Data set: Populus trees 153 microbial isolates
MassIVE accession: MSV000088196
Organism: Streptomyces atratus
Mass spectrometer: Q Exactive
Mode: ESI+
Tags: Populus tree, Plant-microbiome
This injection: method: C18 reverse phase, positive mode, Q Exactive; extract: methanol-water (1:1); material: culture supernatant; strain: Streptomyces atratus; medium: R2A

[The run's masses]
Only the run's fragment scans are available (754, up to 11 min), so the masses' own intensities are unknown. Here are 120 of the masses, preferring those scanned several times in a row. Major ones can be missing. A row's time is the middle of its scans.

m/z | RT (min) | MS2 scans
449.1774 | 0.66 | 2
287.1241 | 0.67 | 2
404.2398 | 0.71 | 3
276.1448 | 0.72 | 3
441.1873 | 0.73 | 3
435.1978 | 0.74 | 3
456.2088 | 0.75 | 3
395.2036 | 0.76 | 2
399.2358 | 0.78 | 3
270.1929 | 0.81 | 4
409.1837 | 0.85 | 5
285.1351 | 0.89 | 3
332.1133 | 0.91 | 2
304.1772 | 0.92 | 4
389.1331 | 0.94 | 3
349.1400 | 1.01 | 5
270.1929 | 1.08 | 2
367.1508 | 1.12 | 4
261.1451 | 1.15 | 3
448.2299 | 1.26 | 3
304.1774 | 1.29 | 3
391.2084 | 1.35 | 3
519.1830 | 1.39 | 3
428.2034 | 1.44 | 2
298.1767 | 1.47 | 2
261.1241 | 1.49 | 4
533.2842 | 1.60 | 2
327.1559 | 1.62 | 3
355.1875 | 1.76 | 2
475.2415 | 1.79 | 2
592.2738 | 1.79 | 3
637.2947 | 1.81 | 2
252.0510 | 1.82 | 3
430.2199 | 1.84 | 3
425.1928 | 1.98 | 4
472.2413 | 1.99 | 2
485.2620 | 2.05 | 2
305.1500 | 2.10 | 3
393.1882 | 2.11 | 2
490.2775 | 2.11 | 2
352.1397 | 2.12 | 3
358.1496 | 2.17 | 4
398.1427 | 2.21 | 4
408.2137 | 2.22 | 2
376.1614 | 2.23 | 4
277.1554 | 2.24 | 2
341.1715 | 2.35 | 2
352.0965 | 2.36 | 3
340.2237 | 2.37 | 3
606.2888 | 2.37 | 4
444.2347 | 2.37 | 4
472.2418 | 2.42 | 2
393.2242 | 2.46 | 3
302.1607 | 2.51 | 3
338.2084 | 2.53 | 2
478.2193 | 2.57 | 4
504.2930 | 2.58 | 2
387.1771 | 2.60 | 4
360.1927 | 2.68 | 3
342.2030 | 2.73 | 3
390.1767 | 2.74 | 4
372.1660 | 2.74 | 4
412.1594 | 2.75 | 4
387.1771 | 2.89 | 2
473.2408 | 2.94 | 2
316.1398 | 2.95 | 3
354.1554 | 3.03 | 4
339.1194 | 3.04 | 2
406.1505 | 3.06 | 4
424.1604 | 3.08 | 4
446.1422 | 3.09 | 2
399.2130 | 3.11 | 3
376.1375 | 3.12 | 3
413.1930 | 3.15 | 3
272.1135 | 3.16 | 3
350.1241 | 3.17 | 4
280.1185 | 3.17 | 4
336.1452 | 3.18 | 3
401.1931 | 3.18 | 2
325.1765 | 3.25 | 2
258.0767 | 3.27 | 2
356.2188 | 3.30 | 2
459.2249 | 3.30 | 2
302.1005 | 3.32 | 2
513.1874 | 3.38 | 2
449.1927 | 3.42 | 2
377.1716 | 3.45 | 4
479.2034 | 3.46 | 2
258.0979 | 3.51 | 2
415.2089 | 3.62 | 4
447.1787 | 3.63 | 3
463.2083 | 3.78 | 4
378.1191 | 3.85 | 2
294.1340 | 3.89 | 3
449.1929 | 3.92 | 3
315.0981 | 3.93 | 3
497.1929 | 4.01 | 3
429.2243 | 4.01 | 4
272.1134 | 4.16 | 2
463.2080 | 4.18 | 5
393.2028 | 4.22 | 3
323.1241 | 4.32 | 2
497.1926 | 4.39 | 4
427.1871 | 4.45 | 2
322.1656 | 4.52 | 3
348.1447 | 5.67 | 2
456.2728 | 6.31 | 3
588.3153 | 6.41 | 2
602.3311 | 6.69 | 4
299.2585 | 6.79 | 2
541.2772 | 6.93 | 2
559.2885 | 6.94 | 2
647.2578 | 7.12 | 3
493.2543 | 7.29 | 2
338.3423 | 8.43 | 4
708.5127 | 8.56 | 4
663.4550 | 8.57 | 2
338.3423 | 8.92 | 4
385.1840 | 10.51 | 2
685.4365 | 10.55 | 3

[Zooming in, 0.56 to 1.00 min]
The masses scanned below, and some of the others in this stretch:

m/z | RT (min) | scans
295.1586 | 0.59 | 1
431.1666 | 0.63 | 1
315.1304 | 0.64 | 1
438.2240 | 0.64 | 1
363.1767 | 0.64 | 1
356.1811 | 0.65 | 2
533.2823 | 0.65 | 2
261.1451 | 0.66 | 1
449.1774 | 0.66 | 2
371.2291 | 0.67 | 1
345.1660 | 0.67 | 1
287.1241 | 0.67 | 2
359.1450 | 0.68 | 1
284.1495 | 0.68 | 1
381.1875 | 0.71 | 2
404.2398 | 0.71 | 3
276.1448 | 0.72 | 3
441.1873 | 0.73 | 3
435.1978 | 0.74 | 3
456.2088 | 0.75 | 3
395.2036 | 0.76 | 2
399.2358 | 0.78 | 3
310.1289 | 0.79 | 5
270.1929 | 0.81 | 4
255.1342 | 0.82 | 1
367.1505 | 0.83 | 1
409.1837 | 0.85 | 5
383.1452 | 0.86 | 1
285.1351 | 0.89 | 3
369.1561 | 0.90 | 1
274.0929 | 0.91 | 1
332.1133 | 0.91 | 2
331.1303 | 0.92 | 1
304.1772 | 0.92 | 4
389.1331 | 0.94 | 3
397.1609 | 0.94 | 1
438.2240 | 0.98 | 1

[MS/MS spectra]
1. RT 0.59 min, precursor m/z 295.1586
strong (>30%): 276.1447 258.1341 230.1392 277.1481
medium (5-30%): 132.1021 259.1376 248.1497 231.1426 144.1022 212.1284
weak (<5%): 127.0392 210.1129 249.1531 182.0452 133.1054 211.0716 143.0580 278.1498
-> Likely formula C12H23NO7 ([M+H]+, ion C12H24NO7+). Estimated probability 0.90. Likely class: Carboxylic acids and derivatives. What was isolated is the M+1 isotope of that ion.

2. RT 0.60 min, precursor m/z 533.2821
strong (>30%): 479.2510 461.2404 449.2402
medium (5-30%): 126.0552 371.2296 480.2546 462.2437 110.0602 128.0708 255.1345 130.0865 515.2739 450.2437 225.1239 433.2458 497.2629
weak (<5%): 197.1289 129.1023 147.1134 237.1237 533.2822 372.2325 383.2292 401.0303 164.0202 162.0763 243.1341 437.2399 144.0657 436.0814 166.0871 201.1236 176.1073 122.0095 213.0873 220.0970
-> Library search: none. Formula candidates: C23H41N4O10+, score 0.52. The first would be C23H40N4O10 as [M+H]+. Assuming C23H41N4O10+: assigned ions: 497.2629 C23H37N4O8+, 479.2510 C23H35N4O7+, 433.2458 C22H33N4O5+, 371.2296 C17H31N4O5+, 255.1345 C12H19N2O4+, 237.1237 C12H17N2O3+, 225.1239 C11H17N2O3+, 197.1289 C10H17N2O2+, 147.1134 C6H15N2O2+, 130.0865 C6H12NO2+, 129.1023 C6H13N2O+, 128.0708 C6H10NO2+, 126.0552 C6H8NO2+, 110.0602 C6H8NO+. Neutral losses: 3 H2O to 479.2510, C6H10O5 to 371.2296.

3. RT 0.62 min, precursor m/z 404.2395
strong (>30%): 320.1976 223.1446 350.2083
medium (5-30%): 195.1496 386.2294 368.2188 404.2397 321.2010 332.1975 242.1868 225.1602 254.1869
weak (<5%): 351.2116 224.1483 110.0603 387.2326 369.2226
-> Likely formula C18H33N3O7 ([M+H]+, ion C18H34N3O7+). Estimated probability 0.81.
Peak formulas, by exact mass: 404.2397 C18H34N3O7+ (precursor) | 386.2294 C18H32N3O6+ (loss of H2O) | 368.2188 C18H30N3O5+ (loss of 2 H2O) | 350.2083 C18H28N3O4+ (loss of 3 H2O) | 332.1975 C18H26N3O3+ | 320.1976 C17H26N3O3+ | 254.1869 C13H24N3O2+ (loss of C5H10O5) | 242.1868 C12H24N3O2+ (loss of C6H10O5) | 225.1602 C12H21N2O2+ (loss of C6H13NO5) | 223.1446 C12H19N2O2+ (loss of C6H15NO5) | 195.1496 C11H19N2O+

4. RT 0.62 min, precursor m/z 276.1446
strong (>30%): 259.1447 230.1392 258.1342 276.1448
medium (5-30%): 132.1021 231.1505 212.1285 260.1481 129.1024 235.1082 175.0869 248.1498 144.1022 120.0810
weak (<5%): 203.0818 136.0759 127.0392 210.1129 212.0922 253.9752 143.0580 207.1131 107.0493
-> Ion formula probably C12H22NO6+. This scan alone may not settle the call.

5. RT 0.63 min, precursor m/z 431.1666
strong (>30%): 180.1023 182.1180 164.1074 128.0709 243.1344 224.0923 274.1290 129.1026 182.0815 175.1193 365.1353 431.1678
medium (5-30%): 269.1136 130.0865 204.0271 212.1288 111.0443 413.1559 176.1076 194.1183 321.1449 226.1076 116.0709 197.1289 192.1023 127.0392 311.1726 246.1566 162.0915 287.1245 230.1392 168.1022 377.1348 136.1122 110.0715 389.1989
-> Likely formula C18H26N2O10 ([M+H]+, ion C18H27N2O10+). Estimated probability 0.89. Likely class: Carboxylic acids and derivatives. This scan alone may not settle the call.
Peak formulas, by exact mass: 431.1678 C18H27N2O10+ (precursor) | 413.1559 C18H25N2O9+ (loss of H2O) | 377.1348 C18H21N2O7+ (loss of 3 H2O) | 365.1353 C17H21N2O7+ | 321.1449 C16H21N2O5+ (loss of C2H6O5) | 311.1726 C16H25NO5+• | 287.1245 C12H19N2O6+ (loss of C6H8O4) | 274.1290 C12H20NO6+ (loss of C6H7NO4) | 269.1136 C12H17N2O5+ (loss of C6H10O5) | 243.1344 C11H19N2O4+ (loss of C7H8O6) | 230.1392 C11H20NO4+ | 226.1076 C11H16NO4+ | 224.0923 C11H14NO4+ | 212.1288 C11H18NO3+ | 204.0271 C7H8O7+• | 197.1289 C10H17N2O2+ | 194.1183 C11H16NO2+ | 192.1023 C11H14NO2+ | 182.1180 C10H16NO2+ | 182.0815 C9H12NO3+ | 180.1023 C10H14NO2+ | 176.1076 C11H14NO+ | 168.1022 C9H14NO2+ | 164.1074 C10H14NO+ | 162.0915 C10H12NO+ | 136.1122 C9H14N+ | 130.0865 C6H12NO2+ | 129.1026 C6H13N2O+ | 128.0709 C6H10NO2+ | 127.0392 C6H7O3+ | 116.0709 C5H10NO2+ | 111.0443 C6H7O2+

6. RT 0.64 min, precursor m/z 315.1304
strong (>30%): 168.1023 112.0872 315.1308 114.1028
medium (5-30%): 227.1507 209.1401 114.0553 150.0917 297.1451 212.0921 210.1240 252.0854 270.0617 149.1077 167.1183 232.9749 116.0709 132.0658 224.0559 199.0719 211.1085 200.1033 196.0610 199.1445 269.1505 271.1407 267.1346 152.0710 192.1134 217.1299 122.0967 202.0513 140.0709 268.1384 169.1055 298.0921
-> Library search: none. Formula candidates: C12H19N4O6+, score 0.17. Small ions: 168.1023 C9H14NO2+, 167.1183 C9H15N2O+, 152.0710 C8H10NO2+, 150.0917 C9H12NO+, 149.1077 C9H13N2+, 140.0709 C7H10NO2+, 132.0658 C5H10NO3+, 122.0967 C8H12N+, 116.0709 C5H10NO2+, 114.1028 C5H12N3+, 114.0553 C5H8NO2+, 112.0872 C5H10N3+.

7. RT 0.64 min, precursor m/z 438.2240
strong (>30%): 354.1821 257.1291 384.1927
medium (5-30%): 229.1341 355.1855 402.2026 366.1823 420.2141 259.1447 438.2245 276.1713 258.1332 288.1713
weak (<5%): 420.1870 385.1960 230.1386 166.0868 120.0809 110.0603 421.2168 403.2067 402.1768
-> Likely formula C21H31N3O7 ([M+H]+, ion C21H32N3O7+). Estimated probability 0.75.
Peak formulas, by exact mass: 438.2245 C21H32N3O7+ (precursor) | 420.2141 C21H30N3O6+ (loss of H2O) | 402.2026 C21H28N3O5+ (loss of 2 H2O) | 384.1927 C21H26N3O4+ (loss of 3 H2O) | 366.1823 C21H24N3O3+ | 354.1821 C20H24N3O3+ | 288.1713 C16H22N3O2+ (loss of C5H10O5) | 276.1713 C15H22N3O2+ (loss of C6H10O5) | 259.1447 C15H19N2O2+ (loss of C6H13NO5) | 257.1291 C15H17N2O2+ (loss of C6H15NO5) | 229.1341 C14H17N2O+

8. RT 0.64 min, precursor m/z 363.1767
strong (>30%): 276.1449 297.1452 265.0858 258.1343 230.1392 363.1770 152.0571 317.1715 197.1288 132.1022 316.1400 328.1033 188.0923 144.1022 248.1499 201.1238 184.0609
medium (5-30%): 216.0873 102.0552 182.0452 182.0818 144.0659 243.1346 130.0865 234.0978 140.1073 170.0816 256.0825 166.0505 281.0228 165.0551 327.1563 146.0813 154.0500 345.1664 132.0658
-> Ion formula probably C15H27N2O8+. Estimated probability 0.56.
Peak formulas, by exact mass: 363.1770 C15H27N2O8+ (precursor) | 345.1664 C15H25N2O7+ (loss of H2O) | 327.1563 C15H23N2O6+ (loss of 2 H2O) | 317.1715 C14H25N2O6+ (loss of CH2O2) | 316.1400 C14H22NO7+ (loss of CH5NO) | 297.1452 C14H21N2O5+ | 276.1449 C12H22NO6+ (loss of C3H5NO2) | 258.1343 C12H20NO5+ (loss of C3H7NO3) | 248.1499 C11H22NO5+ (loss of C4H5NO3) | 243.1346 C11H19N2O4+ (loss of C4H8O4) | 234.0978 C9H16NO6+ (loss of C6H11NO2) | 230.1392 C11H20NO4+ (loss of C4H7NO4) | 216.0873 C9H14NO5+ (loss of C6H13NO3) | 201.1238 C9H17N2O3+ (loss of C6H10O5) | 197.1288 C10H17N2O2+ (loss of C5H10O6) | 188.0923 C8H14NO4+ (loss of C7H13NO4) | 184.0609 C8H10NO4+ (loss of C7H17NO4) | 182.0818 C9H12NO3+ (loss of C6H15NO5) | 182.0452 C8H8NO4+ | 170.0816 C8H12NO3+ (loss of C7H15NO5) | 166.0505 C8H8NO3+ | 165.0551 C9H9O3+ | 154.0500 C7H8NO3+ | 146.0813 C6H12NO3+ | 144.1022 C7H14NO2+ | 144.0659 C6H10NO3+ | 140.1073 C8H14NO+ | 132.1022 C6H14NO2+ | 132.0658 C5H10NO3+ | 130.0865 C6H12NO2+ | 102.0552 C4H8NO2+

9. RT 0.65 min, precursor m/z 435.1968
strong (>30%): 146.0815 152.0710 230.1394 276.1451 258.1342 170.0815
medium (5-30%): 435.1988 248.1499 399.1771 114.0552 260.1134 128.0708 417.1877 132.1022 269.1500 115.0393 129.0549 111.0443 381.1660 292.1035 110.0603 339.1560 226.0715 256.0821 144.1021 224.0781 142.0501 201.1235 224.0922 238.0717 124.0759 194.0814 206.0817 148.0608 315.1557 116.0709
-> Likely formula C18H30N2O10 ([M+H]+, ion C18H31N2O10+). This scan alone may not settle the call. Estimated probability 0.74.
Peak formulas, by exact mass: 435.1988 C18H31N2O10+ (precursor) | 417.1877 C18H29N2O9+ (loss of H2O) | 399.1771 C18H27N2O8+ (loss of 2 H2O) | 381.1660 C18H25N2O7+ (loss of 3 H2O) | 339.1560 C16H23N2O6+ | 315.1557 C14H23N2O6+ (loss of C4H8O4) | 292.1035 C11H18NO8+ (loss of C7H13NO2) | 276.1451 C12H22NO6+ (loss of C6H9NO4) | 269.1500 C13H21N2O4+ (loss of C5H10O6) | 260.1134 C11H18NO6+ (loss of C7H13NO4) | 258.1342 C12H20NO5+ (loss of C6H11NO5) | 256.0821 C11H14NO6+ (loss of C7H17NO4) | 248.1499 C11H22NO5+ (loss of C7H9NO5) | 238.0717 C11H12NO5+ | 230.1394 C11H20NO4+ | 226.0715 C10H12NO5+ | 224.0922 C11H14NO4+ | 206.0817 C11H12NO3+ | 201.1235 C9H17N2O3+ | 194.0814 C10H12NO3+ | 170.0815 C8H12NO3+ | 152.0710 C8H10NO2+ | 148.0608 C5H10NO4+ | 146.0815 C6H12NO3+ | 144.1021 C7H14NO2+ | 142.0501 C6H8NO3+ | 132.1022 C6H14NO2+ | 129.0549 C6H9O3+ | 128.0708 C6H10NO2+ | 124.0759 C7H10NO+ | 116.0709 C5H10NO2+ | 115.0393 C5H7O3+ | 114.0552 C5H8NO2+ | 111.0443 C6H7O2+ | 110.0603 C6H8NO+

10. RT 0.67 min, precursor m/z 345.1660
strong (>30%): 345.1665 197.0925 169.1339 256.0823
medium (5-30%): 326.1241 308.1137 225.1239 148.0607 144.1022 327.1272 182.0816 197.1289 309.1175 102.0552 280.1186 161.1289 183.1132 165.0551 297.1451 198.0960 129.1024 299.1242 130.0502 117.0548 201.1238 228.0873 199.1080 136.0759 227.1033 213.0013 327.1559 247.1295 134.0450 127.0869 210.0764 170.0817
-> Likely formula C15H24N2O7 ([M+H]+, ion C15H25N2O7+). Estimated probability 0.87.
Peak formulas, by exact mass: 345.1665 C15H25N2O7+ (precursor) | 327.1559 C15H23N2O6+ (loss of H2O) | 299.1242 C13H19N2O6+ (loss of C2H6O) | 297.1451 C14H21N2O5+ (loss of CH4O2) | 280.1186 C14H18NO5+ | 256.0823 C11H14NO6+ (loss of C4H11NO) | 247.1295 C10H19N2O5+ (loss of C5H6O2) | 228.0873 C10H14NO5+ (loss of C5H11NO2) | 227.1033 C10H15N2O4+ (loss of C5H10O3) | 225.1239 C11H17N2O3+ (loss of C4H8O4) | 210.0764 C10H12NO4+ (loss of C5H13NO3) | 201.1238 C9H17N2O3+ (loss of C6H8O4) | 199.1080 C9H15N2O3+ (loss of C6H10O4) | 197.1289 C10H17N2O2+ (loss of C5H8O5) | 197.0925 C9H13N2O3+ (loss of C6H12O4) | 183.1132 C9H15N2O2+ (loss of C6H10O5) | 182.0816 C9H12NO3+ (loss of C6H13NO4) | 170.0817 C8H12NO3+ (loss of C7H13NO4) | 169.1339 C9H17N2O+ (loss of C6H8O6) | 165.0551 C9H9O3+ (loss of C6H16N2O4) | 161.1289 C7H17N2O2+ (loss of C8H8O5) | 148.0607 C5H10NO4+ (loss of C10H15NO3) | 144.1022 C7H14NO2+ | 136.0759 C8H10NO+ | 134.0450 C4H8NO4+ | 130.0502 C5H8NO3+ | 129.1024 C6H13N2O+ | 127.0869 C6H11N2O+ | 117.0548 C5H9O3+ | 102.0552 C4H8NO2+

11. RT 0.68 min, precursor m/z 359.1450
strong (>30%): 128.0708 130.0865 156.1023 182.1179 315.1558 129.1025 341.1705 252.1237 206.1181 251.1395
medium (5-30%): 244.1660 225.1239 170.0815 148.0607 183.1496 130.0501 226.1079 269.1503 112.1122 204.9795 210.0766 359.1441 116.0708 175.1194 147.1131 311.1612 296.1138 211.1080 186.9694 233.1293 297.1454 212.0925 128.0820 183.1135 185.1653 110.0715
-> Ion formula probably C15H23N2O8+. This spectrum alone may not be enough to confirm it. Estimated probability 0.62.
Peak formulas, by exact mass: 359.1441 C15H23N2O8+ (precursor) | 315.1558 C14H23N2O6+ (loss of CO2) | 297.1454 C14H21N2O5+ (loss of CH2O3) | 296.1138 C14H18NO6+ (loss of CH5NO2) | 269.1503 C13H21N2O4+ (loss of C2H2O4) | 252.1237 C13H18NO4+ (loss of C2H5NO4) | 251.1395 C13H19N2O3+ (loss of C2H4O5) | 233.1293 C13H17N2O2+ (loss of C2H6O6) | 226.1079 C11H16NO4+ (loss of C4H7NO4) | 225.1239 C11H17N2O3+ (loss of C4H6O5) | 212.0925 C10H14NO4+ (loss of C5H9NO4) | 211.1080 C10H15N2O3+ (loss of C5H8O5) | 210.0766 C10H12NO4+ (loss of C5H11NO4) | 206.1181 C12H16NO2+ (loss of C3H7NO6) | 183.1496 C10H19N2O+ (loss of C5H4O7) | 183.1135 C9H15N2O2+ (loss of C6H8O6) | 182.1179 C10H16NO2+ (loss of C5H7NO6) | 170.0815 C8H12NO3+ (loss of C7H11NO5) | 156.1023 C8H14NO2+ | 148.0607 C5H10NO4+ | 147.1131 C6H15N2O2+ | 130.0865 C6H12NO2+ | 130.0501 C5H8NO3+ | 129.1025 C6H13N2O+ | 128.0708 C6H10NO2+ | 116.0708 C5H10NO2+ | 112.1122 C7H14N+

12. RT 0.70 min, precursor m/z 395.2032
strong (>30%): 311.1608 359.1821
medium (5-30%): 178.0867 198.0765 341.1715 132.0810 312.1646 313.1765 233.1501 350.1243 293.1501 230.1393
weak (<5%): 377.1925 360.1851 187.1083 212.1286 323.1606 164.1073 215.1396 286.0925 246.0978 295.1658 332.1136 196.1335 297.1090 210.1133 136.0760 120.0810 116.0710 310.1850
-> Ion formula probably C16H31N2O9+. Estimated probability 0.65.
Peak formulas, by exact mass: 377.1925 C16H29N2O8+ (loss of H2O) | 359.1821 C16H27N2O7+ (loss of 2 H2O) | 341.1715 C16H25N2O6+ (loss of 3 H2O) | 313.1765 C15H25N2O5+ | 311.1608 C15H23N2O5+ | 293.1501 C15H21N2O4+ | 233.1501 C10H21N2O4+ (loss of C6H10O5) | 230.1393 C11H20NO4+ (loss of C5H11NO5) | 198.0765 C9H12NO4+ | 187.1083 C8H15N2O3+ | 178.0867 C10H12NO2+ | 132.0810 C9H10N+

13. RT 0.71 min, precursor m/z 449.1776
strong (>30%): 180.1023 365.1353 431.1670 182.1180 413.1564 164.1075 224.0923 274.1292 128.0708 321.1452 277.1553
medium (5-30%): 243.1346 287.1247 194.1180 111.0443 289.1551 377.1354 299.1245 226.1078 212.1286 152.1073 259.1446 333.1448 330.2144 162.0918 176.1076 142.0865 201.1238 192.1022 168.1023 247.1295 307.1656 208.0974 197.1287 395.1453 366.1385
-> Likely formula C18H28N2O11 ([M+H]+, ion C18H29N2O11+). Estimated probability 0.90.
Peak formulas, by exact mass: 431.1670 C18H27N2O10+ (loss of H2O) | 413.1564 C18H25N2O9+ (loss of 2 H2O) | 395.1453 C18H23N2O8+ (loss of 3 H2O) | 377.1354 C18H21N2O7+ | 365.1353 C17H21N2O7+ | 333.1448 C17H21N2O5+ | 321.1452 C16H21N2O5+ | 307.1656 C16H23N2O4+ (loss of C2H6O7) | 299.1245 C13H19N2O6+ (loss of C5H10O5) | 289.1551 C16H21N2O3+ | 287.1247 C12H19N2O6+ (loss of C6H10O5) | 277.1553 C15H21N2O3+ (loss of C3H8O8) | 274.1292 C12H20NO6+ (loss of C6H9NO5) | 259.1446 C15H19N2O2+ | 247.1295 C10H19N2O5+ | 243.1346 C11H19N2O4+ | 226.1078 C11H16NO4+ | 224.0923 C11H14NO4+ | 212.1286 C11H18NO3+ | 208.0974 C11H14NO3+ | 201.1238 C9H17N2O3+ | 197.1287 C10H17N2O2+ | 194.1180 C11H16NO2+ | 192.1022 C11H14NO2+ | 182.1180 C10H16NO2+ | 180.1023 C10H14NO2+ | 176.1076 C11H14NO+ | 168.1023 C9H14NO2+ | 164.1075 C10H14NO+ | 162.0918 C10H12NO+ | 152.1073 C9H14NO+ | 142.0865 C7H12NO2+ | 128.0708 C6H10NO2+ | 111.0443 C6H7O2+

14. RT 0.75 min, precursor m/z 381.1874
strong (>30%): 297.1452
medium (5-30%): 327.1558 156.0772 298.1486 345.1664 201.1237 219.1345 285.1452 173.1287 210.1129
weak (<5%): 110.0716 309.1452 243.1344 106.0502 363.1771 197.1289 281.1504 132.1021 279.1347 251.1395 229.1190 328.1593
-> Likely formula C15H28N2O9 ([M+H]+, ion C15H29N2O9+). Estimated probability 0.86.
Peak formulas, by exact mass: 345.1664 C15H25N2O7+ (loss of 2 H2O) | 327.1558 C15H23N2O6+ (loss of 3 H2O) | 309.1452 C15H21N2O5+ | 297.1452 C14H21N2O5+ | 285.1452 C13H21N2O5+ | 243.1344 C11H19N2O4+ (loss of C4H10O5) | 219.1345 C9H19N2O4+ (loss of C6H10O5) | 201.1237 C9H17N2O3+ (loss of C6H12O6) | 173.1287 C8H17N2O2+

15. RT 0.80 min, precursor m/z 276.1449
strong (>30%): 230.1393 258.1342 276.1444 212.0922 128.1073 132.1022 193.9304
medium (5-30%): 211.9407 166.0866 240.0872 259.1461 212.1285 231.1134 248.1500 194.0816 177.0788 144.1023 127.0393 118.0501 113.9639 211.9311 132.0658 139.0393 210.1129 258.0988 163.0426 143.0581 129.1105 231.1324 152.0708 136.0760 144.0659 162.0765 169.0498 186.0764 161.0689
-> Ion formula probably C12H22NO6+. Estimated probability 0.79.
Peak formulas, by exact mass: 276.1444 C12H22NO6+ (precursor) | 258.1342 C12H20NO5+ (loss of H2O) | 248.1500 C11H22NO5+ (loss of CO) | 230.1393 C11H20NO4+ (loss of CH2O2) | 212.1285 C11H18NO3+ (loss of CH2O2 + H2O) | 212.0922 C10H14NO4+ | 210.1129 C11H16NO3+ | 194.0816 C10H12NO3+ | 186.0764 C8H12NO4+ (loss of C4H10O2) | 177.0788 C10H11NO2+• | 166.0866 C9H12NO2+ | 162.0765 C6H12NO4+ (loss of C6H10O2) | 144.1023 C7H14NO2+ (loss of C5H8O4) | 144.0659 C6H10NO3+ (loss of C6H12O3) | 139.0393 C7H7O3+ | 136.0760 C8H10NO+ | 132.1022 C6H14NO2+ (loss of C6H8O4) | 132.0658 C5H10NO3+ (loss of C7H12O3) | 128.1073 C7H14NO+ (loss of C5H8O5) | 127.0393 C6H7O3+ (loss of C6H15NO3) | 118.0501 C4H8NO3+ (loss of C8H14O3)

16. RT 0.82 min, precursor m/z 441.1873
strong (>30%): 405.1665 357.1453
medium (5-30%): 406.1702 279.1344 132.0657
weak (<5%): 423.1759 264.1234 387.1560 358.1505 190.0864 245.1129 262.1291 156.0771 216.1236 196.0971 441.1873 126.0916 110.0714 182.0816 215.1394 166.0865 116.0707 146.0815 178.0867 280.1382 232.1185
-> Likely formula C20H28N2O9 ([M+H]+, ion C20H29N2O9+). Estimated probability 0.94.
Peak formulas, by exact mass: 441.1873 C20H29N2O9+ (precursor) | 423.1759 C20H27N2O8+ (loss of H2O) | 405.1665 C20H25N2O7+ (loss of 2 H2O) | 387.1560 C20H23N2O6+ (loss of 3 H2O) | 357.1453 C19H21N2O5+ | 279.1344 C14H19N2O4+ (loss of C6H10O5) | 264.1234 C14H18NO4+ (loss of C6H11NO5) | 132.0657 C5H10NO3+

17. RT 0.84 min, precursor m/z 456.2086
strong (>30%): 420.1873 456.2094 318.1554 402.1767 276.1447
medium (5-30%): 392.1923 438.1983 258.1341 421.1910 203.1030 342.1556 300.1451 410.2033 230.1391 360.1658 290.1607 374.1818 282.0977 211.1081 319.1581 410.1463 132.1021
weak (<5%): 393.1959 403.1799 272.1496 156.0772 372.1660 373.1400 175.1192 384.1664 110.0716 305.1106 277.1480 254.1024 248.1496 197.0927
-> Likely formula C18H33NO12 ([M+H]+, ion C18H34NO12+). Estimated probability 0.80.
Ranked candidates for C18H33NO12 [M+H]+: CC(C)CC(NCC1(O)OCC(O)C(OC2OC(CO)C(O)C(O)C2O)C1O)C(=O)O 0.08 | CCC(C)C(C(=O)O)N(CC1(O)OCC(O)C(O)C1O)CC1(O)OCC(O)C(O)C1O (in silico) 0.04 | other 0.88
Peak formulas, by exact mass: 456.2094 C18H34NO12+ (precursor) | 438.1983 C18H32NO11+ (loss of H2O) | 420.1873 C18H30NO10+ (loss of 2 H2O) | 410.2033 C17H32NO10+ (loss of CH2O2) | 402.1767 C18H28NO9+ (loss of 3 H2O) | 392.1923 C17H30NO9+ (loss of CH2O2 + H2O) | 374.1818 C17H28NO8+ | 372.1660 C17H26NO8+ | 360.1658 C16H26NO8+ | 342.1556 C16H24NO7+ | 318.1554 C14H24NO7+ (loss of C4H10O5) | 290.1607 C13H24NO6+ (loss of C5H10O6) | 276.1447 C12H22NO6+ (loss of C6H12O6) | 272.1496 C13H22NO5+ (loss of C5H12O7) | 258.1341 C12H20NO5+ (loss of C6H14O7) | 230.1391 C11H20NO4+ | 132.1021 C6H14NO2+

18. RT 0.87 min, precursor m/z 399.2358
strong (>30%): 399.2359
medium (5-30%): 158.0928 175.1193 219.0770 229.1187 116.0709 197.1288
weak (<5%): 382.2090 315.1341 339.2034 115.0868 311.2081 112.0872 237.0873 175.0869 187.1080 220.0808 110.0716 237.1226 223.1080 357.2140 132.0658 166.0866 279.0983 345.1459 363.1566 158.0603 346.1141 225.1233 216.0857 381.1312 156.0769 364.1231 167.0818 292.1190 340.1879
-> Tentatively CC(C)CC(NC(=O)C1CCC(=O)N1)C(=O)NC(CCCN=C(N)N)C(=O)O or a related isomer (C17H30N6O5, [M+H]+). Estimated probability 0.51.
Ranked candidates for C17H30N6O5 [M+H]+: CC(C)CC(NC(=O)C1CCC(=O)N1)C(=O)NC(CCCN=C(N)N)C(=O)O 0.14 | other 0.86
Peak formulas, by exact mass: 399.2359 C17H31N6O5+ (precursor) | 382.2090 C17H28N5O5+ (loss of NH3) | 357.2140 C16H29N4O5+ (loss of CH2N2) | 340.1879 C16H26N3O5+ (loss of CH5N3) | 339.2034 C16H27N4O4+ (loss of CH4N2O) | 311.2081 C15H27N4O3+ (loss of C2H4N2O2) | 237.0873 C11H13N2O4+ (loss of C6H18N4O) | 229.1187 C10H17N2O4+ (loss of C7H14N4O) | 225.1233 C11H17N2O3+ (loss of C6H14N4O2) | 223.1080 C11H15N2O3+ (loss of C6H16N4O2) | 219.0770 C11H11N2O3+ | 197.1288 C10H17N2O2+ | 187.1080 C8H15N2O3+ | 175.1193 C6H15N4O2+ | 175.0869 C10H11N2O+ | 167.0818 C8H11N2O2+ | 166.0866 C9H12NO2+ | 158.0928 C6H12N3O2+ | 158.0603 C10H8NO+ | 156.0769 C6H10N3O2+ | 132.0658 C5H10NO3+ | 116.0709 C5H10NO2+ | 115.0868 C5H11N2O+ | 112.0872 C5H10N3+ | 110.0716 C5H8N3+

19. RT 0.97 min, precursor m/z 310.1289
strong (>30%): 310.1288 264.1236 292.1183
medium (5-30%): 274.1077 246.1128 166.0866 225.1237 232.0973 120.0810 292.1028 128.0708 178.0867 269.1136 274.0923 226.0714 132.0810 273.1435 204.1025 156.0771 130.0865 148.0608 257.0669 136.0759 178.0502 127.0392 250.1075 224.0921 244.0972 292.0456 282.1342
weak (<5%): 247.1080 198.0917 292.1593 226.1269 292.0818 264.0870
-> Composition C15H20NO6+; not identified further. Estimated probability 1.00.
Peak formulas, by exact mass: 310.1288 C15H20NO6+ (precursor) | 292.1183 C15H18NO5+ (loss of H2O) | 282.1342 C14H20NO5+ (loss of CO) | 274.1077 C15H16NO4+ (loss of 2 H2O) | 264.1236 C14H18NO4+ (loss of CH2O2) | 264.0870 C13H14NO5+ (loss of C2H6O) | 250.1075 C13H16NO4+ (loss of C2H4O2) | 246.1128 C14H16NO3+ (loss of CH2O2 + H2O) | 244.0972 C14H14NO3+ | 232.0973 C13H14NO3+ (loss of C2H6O3) | 226.0714 C10H12NO5+ (loss of C5H8O) | 224.0921 C11H14NO4+ (loss of C4H6O2) | 204.1025 C12H14NO2+ (loss of C3H6O4) | 198.0917 C13H12NO+ | 178.0867 C10H12NO2+ (loss of C5H8O4) | 178.0502 C9H8NO3+ (loss of C6H12O3) | 166.0866 C9H12NO2+ (loss of C6H8O4) | 148.0608 C5H10NO4+ (loss of C10H10O2) | 136.0759 C8H10NO+ (loss of C7H10O5) | 132.0810 C9H10N+ (loss of C6H10O6) | 130.0865 C6H12NO2+ (loss of C9H8O4) | 128.0708 C6H10NO2+ (loss of C9H10O4) | 127.0392 C6H7O3+ (loss of C9H13NO3)

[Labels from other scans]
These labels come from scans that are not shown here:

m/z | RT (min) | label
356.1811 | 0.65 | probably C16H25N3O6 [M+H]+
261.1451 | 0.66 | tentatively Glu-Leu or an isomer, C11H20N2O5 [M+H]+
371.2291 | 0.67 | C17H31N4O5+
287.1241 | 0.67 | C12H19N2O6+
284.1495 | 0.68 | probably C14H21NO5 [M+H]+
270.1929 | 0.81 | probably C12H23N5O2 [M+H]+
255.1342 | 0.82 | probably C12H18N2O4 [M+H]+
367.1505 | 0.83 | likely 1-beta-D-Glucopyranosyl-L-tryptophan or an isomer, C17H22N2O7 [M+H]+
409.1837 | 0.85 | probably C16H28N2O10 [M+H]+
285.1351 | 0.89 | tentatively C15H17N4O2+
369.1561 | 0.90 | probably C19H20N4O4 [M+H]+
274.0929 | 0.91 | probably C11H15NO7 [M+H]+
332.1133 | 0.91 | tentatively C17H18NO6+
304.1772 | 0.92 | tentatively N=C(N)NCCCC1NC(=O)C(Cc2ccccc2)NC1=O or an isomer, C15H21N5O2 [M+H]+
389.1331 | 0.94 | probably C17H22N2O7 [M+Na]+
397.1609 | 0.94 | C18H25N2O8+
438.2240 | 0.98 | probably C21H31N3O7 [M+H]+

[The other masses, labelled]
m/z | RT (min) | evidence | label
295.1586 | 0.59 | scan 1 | perhaps an isotope peak of C12H24NO7+
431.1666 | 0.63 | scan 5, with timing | probably [M+H-H2O]+ of the molecule that gives 449.1774 (C18H28N2O11)
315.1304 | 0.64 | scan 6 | unknown
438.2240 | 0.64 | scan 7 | probably C21H31N3O7 [M+H]+
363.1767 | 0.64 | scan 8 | tentatively C15H27N2O8+
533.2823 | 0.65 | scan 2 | unknown
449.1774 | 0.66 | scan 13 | probably C18H28N2O11 [M+H]+
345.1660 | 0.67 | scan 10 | probably C15H24N2O7 [M+H]+
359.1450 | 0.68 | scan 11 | tentatively C15H23N2O8+
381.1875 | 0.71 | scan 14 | probably C15H28N2O9 [M+H]+
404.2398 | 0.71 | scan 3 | probably C18H33N3O7 [M+H]+
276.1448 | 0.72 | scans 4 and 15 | tentatively C12H22NO6+
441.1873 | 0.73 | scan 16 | probably C20H28N2O9 [M+H]+
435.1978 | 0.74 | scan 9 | probably C18H30N2O10 [M+H]+
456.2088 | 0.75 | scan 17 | probably C18H33NO12 [M+H]+
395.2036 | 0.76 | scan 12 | tentatively C16H31N2O9+
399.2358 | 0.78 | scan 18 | tentatively CC(C)CC(NC(=O)C1CCC(=O)N1)C(=O)NC(CCCN=C(N)N)C(=O)O or an isomer, C17H30N6O5 [M+H]+
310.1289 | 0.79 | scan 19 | C15H20NO6+
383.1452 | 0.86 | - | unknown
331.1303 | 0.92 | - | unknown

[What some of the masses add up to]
- At 0.66 min, 2 masses probably come from one molecule, C18H28N2O11: 449.1774 [M+H]+ and 431.1666 [M+H-H2O]+.